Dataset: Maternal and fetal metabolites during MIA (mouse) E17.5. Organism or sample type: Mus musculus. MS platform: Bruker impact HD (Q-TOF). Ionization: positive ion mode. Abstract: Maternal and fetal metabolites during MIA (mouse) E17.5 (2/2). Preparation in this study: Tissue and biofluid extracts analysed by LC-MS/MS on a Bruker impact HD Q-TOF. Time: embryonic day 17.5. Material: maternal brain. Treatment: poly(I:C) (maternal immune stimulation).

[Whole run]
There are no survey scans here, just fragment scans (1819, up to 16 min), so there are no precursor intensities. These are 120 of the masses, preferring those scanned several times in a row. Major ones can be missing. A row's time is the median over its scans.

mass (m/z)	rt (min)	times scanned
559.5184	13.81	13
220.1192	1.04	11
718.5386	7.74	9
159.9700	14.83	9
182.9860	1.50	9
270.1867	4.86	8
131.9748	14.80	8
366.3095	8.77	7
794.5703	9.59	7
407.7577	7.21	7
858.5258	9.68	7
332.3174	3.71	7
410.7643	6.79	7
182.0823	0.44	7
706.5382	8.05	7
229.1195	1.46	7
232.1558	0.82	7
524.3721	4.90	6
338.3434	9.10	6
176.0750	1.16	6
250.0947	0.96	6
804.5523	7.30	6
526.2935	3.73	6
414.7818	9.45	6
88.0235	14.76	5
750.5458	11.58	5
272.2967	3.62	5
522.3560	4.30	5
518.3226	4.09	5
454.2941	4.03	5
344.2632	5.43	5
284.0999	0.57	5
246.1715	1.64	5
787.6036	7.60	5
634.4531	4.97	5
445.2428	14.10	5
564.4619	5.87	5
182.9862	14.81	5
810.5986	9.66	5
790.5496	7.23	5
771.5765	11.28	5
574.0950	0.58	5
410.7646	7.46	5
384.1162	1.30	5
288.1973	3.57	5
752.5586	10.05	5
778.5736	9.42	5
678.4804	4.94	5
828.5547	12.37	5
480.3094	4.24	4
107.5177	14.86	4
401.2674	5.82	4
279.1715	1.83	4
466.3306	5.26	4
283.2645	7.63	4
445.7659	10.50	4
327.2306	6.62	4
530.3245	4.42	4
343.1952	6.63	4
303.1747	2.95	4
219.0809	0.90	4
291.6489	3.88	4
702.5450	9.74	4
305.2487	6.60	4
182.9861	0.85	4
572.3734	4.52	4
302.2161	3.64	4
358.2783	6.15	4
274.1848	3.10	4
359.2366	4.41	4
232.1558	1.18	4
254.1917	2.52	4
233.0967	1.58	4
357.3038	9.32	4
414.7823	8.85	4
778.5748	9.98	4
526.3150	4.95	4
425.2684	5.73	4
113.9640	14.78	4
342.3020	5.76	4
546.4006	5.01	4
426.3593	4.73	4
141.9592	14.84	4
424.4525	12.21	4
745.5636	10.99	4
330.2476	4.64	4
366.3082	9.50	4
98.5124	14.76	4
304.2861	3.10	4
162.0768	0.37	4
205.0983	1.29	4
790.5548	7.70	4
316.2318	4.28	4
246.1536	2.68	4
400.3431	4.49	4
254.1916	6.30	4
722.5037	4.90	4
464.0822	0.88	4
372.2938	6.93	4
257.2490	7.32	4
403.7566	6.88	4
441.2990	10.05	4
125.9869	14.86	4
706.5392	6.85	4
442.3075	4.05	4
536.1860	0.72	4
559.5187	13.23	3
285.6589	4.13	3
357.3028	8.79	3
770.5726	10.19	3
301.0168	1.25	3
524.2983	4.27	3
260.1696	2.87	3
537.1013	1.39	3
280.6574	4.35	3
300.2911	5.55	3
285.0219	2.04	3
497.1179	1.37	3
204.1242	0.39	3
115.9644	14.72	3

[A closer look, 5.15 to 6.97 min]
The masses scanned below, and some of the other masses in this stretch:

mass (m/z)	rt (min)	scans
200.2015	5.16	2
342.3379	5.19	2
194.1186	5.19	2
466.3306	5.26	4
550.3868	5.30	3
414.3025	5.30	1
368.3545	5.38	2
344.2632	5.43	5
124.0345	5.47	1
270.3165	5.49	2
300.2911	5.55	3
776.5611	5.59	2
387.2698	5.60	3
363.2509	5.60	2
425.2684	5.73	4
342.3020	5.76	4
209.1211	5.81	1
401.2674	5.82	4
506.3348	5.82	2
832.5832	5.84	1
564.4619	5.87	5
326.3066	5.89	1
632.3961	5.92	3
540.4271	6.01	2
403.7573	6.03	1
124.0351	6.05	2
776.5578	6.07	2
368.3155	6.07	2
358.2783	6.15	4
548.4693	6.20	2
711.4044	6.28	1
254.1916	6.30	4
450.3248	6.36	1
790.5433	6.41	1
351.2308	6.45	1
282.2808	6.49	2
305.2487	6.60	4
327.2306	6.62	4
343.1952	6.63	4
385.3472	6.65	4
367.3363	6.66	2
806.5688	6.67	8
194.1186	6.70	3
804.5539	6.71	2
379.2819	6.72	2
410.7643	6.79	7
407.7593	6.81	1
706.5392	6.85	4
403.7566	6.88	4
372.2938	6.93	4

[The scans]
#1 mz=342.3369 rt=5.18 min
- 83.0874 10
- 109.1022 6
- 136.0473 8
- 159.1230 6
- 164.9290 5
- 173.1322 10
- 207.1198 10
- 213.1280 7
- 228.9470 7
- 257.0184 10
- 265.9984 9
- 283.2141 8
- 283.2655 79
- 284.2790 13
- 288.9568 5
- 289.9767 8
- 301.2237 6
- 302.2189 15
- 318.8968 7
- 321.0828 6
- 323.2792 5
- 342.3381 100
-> Tentative composition C21H44NO2+.

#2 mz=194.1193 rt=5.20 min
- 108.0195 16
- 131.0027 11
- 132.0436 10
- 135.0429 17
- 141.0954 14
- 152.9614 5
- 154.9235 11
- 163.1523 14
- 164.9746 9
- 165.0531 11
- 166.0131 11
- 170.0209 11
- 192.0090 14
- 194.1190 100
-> Tentative composition C11H16NO2+. A better scan would help confirm this.

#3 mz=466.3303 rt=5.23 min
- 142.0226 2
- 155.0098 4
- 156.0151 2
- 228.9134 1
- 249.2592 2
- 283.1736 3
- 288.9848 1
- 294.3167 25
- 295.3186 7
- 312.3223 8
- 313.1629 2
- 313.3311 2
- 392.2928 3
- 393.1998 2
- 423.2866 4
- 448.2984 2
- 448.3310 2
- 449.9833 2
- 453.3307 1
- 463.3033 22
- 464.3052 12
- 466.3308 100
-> Composition C23H49NO6P+; not identified further. A better scan would help confirm this.

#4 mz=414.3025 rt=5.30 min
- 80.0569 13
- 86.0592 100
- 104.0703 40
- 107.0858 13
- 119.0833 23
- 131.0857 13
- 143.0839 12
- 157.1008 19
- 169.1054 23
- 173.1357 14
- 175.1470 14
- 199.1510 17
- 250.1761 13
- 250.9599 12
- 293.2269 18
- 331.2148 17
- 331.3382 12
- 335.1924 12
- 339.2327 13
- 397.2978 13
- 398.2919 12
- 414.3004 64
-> Tentative composition C26H40NO3+.
Peak formulas, by exact mass: 414.3004: C26H40NO3+ precursor | 397.2978: C26H39NO2+• | 339.2327: C23H31O2+ loss of C3H9NO | 331.2148: C20H29NO3+• | 293.2269: C22H29+ | 175.1470: C13H19+ | 157.1008: C12H13+ | 131.0857: C10H11+ | 107.0858: C8H11+ | 104.0703: C4H10NO2+ | 86.0592: C4H8NO+

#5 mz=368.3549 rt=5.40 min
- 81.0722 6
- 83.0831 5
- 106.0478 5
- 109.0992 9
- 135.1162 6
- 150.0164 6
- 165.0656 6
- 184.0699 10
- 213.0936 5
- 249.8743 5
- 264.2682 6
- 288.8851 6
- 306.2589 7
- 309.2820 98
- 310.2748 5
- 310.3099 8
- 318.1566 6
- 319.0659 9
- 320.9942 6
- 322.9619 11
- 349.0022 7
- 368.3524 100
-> Tentative composition C23H46NO2+.

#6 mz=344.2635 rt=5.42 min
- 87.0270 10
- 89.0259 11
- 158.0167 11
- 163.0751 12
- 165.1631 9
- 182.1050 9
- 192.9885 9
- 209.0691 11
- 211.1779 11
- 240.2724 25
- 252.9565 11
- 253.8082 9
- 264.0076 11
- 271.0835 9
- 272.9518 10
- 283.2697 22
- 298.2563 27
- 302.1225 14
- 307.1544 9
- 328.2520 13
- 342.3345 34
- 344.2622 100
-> Precursor loses CH2O2 to 298.2563.

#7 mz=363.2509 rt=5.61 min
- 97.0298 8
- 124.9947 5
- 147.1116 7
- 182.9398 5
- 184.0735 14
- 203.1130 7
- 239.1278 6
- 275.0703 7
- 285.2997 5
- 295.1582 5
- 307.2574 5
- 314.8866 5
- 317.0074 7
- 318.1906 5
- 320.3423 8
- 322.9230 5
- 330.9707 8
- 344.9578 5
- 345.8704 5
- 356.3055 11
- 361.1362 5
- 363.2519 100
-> Precursor loses C2H7N to 318.1906.

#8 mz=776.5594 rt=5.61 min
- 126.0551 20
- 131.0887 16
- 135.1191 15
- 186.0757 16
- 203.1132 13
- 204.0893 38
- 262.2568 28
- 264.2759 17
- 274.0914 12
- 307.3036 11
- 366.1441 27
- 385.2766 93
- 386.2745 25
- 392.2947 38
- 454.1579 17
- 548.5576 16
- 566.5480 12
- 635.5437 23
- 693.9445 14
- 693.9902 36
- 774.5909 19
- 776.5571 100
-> Tentative composition C45H79NO7P+. Likely class: Glycerophospholipids.
Peak formulas, by exact mass: 776.5571: C45H79NO7P+ precursor | 635.5437: C43H71O3+ | 566.5480: C36H72NO3+ | 366.1441: C18H25NO5P+ | 186.0757: C8H12NO4+ | 126.0551: C6H8NO2+

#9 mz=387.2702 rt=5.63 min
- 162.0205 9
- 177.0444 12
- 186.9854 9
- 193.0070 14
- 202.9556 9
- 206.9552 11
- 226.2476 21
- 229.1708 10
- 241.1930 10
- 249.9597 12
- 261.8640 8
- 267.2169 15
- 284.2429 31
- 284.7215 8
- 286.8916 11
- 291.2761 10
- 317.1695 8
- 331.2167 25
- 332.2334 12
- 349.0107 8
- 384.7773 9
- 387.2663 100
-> No annotation.

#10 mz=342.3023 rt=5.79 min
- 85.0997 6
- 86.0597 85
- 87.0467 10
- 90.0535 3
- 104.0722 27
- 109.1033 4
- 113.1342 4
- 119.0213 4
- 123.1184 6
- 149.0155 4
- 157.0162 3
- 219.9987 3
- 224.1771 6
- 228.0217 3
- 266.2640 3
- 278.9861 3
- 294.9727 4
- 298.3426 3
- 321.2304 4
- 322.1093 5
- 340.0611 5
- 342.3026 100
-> [M+H]+ of C20H39NO3; a weak lead is GABA-C16:0, CCCCCCCCCCCCCCCC(=O)NCCCC(=O)O or something close to it. A better scan would help confirm this.
Chance of each structure for C20H39NO3 [M+H]+: 0.30 GABA-C16:0, CCCCCCCCCCCCCCCC(=O)NCCCC(=O)O | 0.70 something else
Peak formulas, by exact mass: 342.3026: C20H40NO3+ precursor | 86.0597: C4H8NO+

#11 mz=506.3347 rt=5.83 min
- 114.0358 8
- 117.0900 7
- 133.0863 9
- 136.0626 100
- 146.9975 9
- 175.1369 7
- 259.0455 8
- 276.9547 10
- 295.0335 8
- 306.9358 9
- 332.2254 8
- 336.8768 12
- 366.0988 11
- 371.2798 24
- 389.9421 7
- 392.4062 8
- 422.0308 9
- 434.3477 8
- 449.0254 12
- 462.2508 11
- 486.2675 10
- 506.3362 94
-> Tentative composition C26H44N5O5+.
Chance of each structure for C26H43N5O5 [M+H]+: 0.39 CCCCCCCCCCCCCCCC(=O)OCC1OC(n2cnc3c(N)ncnc32)C(O)C1O | 0.61 something else
Peak formulas, by exact mass: 506.3362: C26H44N5O5+ precursor | 434.3477: C24H44N5O2+ loss of C2O3 | 259.0455: C11H7N4O4+ | 136.0626: C5H6N5+

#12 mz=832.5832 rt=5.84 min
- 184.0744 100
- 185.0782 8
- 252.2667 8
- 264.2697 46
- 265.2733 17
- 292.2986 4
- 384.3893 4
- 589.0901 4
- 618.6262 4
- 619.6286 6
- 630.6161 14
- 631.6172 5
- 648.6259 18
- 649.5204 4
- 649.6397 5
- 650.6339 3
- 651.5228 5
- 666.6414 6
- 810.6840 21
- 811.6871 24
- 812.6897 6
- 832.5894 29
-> Fragments are those of a phosphatidylcholine. Mass fits PC 40:7, C48H82NO8P, as [M+H]+.
Peak formulas, by exact mass: 832.5894: C48H83NO8P+ precursor | 630.6161: C42H80NO2+ | 264.2697: C18H34N+ | 252.2667: C17H34N+

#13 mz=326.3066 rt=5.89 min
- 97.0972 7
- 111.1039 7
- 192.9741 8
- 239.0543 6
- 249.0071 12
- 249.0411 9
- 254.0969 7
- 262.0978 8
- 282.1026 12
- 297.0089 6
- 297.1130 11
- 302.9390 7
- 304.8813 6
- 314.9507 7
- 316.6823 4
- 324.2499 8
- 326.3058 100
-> Tentative composition C20H40NO2+.

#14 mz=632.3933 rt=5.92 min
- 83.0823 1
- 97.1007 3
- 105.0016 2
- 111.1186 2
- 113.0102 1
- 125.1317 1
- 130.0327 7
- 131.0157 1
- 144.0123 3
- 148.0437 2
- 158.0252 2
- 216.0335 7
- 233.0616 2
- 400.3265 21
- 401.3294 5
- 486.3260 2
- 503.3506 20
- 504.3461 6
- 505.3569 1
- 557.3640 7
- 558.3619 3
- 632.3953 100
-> Ion C31H58N3O8S+, likely [M+H]+ of C31H57N3O8S; structure open. Likely class: Carboxylic acids and derivatives.
Chance of each structure for C31H57N3O8S [M+H]+: 0.22 CCCCCCCCCCCCCCCCCCOC(=O)CCSCC(NC(=O)CCC(N)C(=O)O)C(=O)NCC(=O)O (in silico) | 0.78 something else
Peak formulas, by exact mass: 632.3953: C31H58N3O8S+ precursor | 558.3619: C30H54O7S+• | 557.3640: C29H53N2O6S+ loss of C2H5NO2 | 503.3506: C26H51N2O5S+ | 486.3260: C26H48NO5S+ | 400.3265: C23H46NO2S+ | 216.0335: C8H10NO4S+ | 148.0437: C5H10NO2S+ | 144.0123: C5H6NO2S+ | 131.0157: C5H7O2S+ | 130.0327: C5H8NOS+ | 125.1317: C9H17+ | 105.0016: C3H5O2S+ | 97.1007: C7H13+

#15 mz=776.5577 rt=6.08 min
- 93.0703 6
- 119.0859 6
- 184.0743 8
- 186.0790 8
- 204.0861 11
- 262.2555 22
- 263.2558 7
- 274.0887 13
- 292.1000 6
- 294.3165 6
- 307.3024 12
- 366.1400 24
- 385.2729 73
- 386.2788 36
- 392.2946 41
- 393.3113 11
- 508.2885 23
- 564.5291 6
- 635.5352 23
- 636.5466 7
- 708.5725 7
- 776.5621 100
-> Composition C45H79NO7P+; not identified further. Likely class: Glycerophospholipids.
Peak formulas, by exact mass: 776.5621: C45H79NO7P+ precursor | 636.5466: C39H75NO3P+ | 393.3113: C21H46O4P+ | 294.3165: C20H40N+ | 119.0859: C9H11+ | 93.0703: C7H9+

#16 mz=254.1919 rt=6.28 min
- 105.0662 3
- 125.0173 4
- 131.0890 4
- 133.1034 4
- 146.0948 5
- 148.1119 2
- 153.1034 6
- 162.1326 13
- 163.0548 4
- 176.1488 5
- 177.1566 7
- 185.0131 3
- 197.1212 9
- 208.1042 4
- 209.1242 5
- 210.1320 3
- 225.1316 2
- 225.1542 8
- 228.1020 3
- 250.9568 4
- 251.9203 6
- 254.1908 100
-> Fragments with one fitting formula: 148.1119 C10H14N+.

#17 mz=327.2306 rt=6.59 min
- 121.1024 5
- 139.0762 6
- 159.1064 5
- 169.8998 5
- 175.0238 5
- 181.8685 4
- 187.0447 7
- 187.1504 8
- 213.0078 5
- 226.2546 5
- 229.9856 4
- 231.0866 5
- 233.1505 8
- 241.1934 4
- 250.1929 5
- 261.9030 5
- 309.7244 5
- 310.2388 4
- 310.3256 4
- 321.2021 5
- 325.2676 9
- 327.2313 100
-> Composition C20H32NaO2+; not identified further. Another ion of the same compound would help confirm this.

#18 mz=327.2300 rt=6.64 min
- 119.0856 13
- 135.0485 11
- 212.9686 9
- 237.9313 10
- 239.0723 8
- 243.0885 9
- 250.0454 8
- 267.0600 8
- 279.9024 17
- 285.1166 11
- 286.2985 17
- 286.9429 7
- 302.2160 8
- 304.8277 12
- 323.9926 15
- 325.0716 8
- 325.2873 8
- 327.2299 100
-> Composition C20H32NaO2+; not identified further. Another ion of the same compound would help confirm this.

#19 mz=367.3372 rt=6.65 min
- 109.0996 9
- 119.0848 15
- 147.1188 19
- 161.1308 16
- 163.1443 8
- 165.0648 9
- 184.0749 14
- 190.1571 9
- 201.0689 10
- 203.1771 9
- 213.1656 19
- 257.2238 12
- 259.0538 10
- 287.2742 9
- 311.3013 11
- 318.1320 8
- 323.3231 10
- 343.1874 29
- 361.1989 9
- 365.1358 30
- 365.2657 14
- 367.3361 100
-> Unknown.

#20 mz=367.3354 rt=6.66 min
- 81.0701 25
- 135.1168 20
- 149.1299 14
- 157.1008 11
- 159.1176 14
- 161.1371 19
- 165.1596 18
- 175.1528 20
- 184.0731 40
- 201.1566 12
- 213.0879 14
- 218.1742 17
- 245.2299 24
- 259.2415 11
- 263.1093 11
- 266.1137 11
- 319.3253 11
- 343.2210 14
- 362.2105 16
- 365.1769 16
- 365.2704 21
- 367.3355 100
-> Fragments with one fitting formula: 159.1176 C12H15+, 157.1008 C12H13+, 135.1168 C10H15+, 81.0701 C6H9+.

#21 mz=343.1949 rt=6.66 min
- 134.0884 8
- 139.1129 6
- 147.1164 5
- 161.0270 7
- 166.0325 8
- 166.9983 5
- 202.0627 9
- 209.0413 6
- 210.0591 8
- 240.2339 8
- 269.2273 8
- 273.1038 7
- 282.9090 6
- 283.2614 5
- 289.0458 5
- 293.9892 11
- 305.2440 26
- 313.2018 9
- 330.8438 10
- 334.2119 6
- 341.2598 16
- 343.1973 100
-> Fragments with one fitting formula: 147.1164 C11H15+, 139.1129 C9H15O+.

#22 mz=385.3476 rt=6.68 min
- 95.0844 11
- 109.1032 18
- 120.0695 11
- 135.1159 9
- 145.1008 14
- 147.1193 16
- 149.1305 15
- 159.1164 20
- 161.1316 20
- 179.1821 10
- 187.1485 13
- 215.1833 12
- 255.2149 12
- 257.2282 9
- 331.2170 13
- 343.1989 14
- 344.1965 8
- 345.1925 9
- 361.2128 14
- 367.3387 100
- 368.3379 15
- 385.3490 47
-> Composition C27H45O+; not identified further.

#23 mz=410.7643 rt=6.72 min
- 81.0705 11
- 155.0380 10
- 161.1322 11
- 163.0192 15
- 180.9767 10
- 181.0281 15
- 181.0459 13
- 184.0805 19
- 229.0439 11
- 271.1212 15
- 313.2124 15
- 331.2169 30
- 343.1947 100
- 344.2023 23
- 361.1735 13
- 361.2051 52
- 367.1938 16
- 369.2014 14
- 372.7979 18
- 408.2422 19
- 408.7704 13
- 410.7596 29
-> Fragments with one fitting formula: 161.1322 C12H17+, 81.0705 C6H9+.

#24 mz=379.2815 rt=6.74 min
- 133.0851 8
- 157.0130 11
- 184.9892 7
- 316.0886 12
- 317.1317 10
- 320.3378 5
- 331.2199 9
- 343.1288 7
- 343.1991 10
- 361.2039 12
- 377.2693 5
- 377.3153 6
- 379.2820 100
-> Composition C21H40NaO4+; not identified further. Another ion of the same compound would help confirm this.

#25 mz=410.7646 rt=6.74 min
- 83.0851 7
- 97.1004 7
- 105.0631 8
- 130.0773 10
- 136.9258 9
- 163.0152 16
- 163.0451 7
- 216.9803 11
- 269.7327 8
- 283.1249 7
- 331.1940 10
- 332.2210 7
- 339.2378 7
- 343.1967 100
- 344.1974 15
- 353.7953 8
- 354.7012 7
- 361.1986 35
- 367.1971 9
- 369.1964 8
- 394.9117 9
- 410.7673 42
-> Fragments with one fitting formula: 97.1004 C7H13+, 83.0851 C6H11+.

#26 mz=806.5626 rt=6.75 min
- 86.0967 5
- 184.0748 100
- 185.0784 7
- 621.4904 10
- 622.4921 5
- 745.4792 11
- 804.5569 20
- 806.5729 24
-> Likely the lipid PC 38:7 (C46H78NO8P, [M+H]+). The selected precursor is its M+2 isotope peak.

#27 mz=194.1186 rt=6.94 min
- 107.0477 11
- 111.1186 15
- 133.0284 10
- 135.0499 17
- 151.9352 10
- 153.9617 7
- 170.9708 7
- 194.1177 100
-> Tentative composition C11H16NO2+. A better scan would help confirm this.

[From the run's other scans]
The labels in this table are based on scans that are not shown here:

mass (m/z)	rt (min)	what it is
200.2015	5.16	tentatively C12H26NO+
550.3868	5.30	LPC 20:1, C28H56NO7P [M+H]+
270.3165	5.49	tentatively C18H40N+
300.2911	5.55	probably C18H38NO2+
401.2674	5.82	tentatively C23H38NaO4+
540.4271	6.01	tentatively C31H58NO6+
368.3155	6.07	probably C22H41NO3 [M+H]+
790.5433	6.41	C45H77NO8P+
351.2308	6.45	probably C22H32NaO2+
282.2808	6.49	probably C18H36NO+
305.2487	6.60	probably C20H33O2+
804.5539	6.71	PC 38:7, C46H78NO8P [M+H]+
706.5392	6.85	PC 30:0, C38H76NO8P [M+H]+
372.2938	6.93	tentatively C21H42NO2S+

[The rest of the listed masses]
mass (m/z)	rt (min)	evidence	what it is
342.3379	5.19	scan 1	tentatively C21H44NO2+
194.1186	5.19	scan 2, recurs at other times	tentatively C11H16NO2+ (perhaps background, or a peak's tail)
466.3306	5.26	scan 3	probably C23H49NO6P+
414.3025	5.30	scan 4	tentatively C26H40NO3+
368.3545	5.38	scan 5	tentatively C23H46NO2+
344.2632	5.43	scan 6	not assigned
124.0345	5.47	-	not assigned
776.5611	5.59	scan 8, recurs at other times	tentatively C45H79NO7P+ (perhaps background, or a peak's tail)
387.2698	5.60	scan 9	not assigned
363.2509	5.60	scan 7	not assigned
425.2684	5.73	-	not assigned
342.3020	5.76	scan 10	tentatively GABA-C16:0 or an isomer, C20H39NO3 [M+H]+
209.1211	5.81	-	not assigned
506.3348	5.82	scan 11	tentatively C26H44N5O5+
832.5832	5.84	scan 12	PC 40:7, C48H82NO8P [M+H]+
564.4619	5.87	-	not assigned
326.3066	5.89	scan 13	tentatively C20H40NO2+
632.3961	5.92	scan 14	probably C31H57N3O8S [M+H]+
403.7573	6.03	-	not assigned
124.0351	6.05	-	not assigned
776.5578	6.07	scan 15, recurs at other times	C45H79NO7P+ (perhaps background, or a peak's tail)
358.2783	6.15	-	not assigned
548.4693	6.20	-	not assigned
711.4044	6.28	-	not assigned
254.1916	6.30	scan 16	not assigned
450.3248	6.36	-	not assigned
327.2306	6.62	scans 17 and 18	probably C20H32NaO2+
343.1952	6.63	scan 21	not assigned
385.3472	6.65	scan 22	probably C27H45O+
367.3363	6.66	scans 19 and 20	not assigned
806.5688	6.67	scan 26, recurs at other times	perhaps an isotope peak of C46H79NO8P+ (perhaps background, or a peak's tail)
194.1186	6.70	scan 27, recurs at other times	tentatively C11H16NO2+ (perhaps background, or a peak's tail)
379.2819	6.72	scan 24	probably C21H40NaO4+
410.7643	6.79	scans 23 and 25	not assigned
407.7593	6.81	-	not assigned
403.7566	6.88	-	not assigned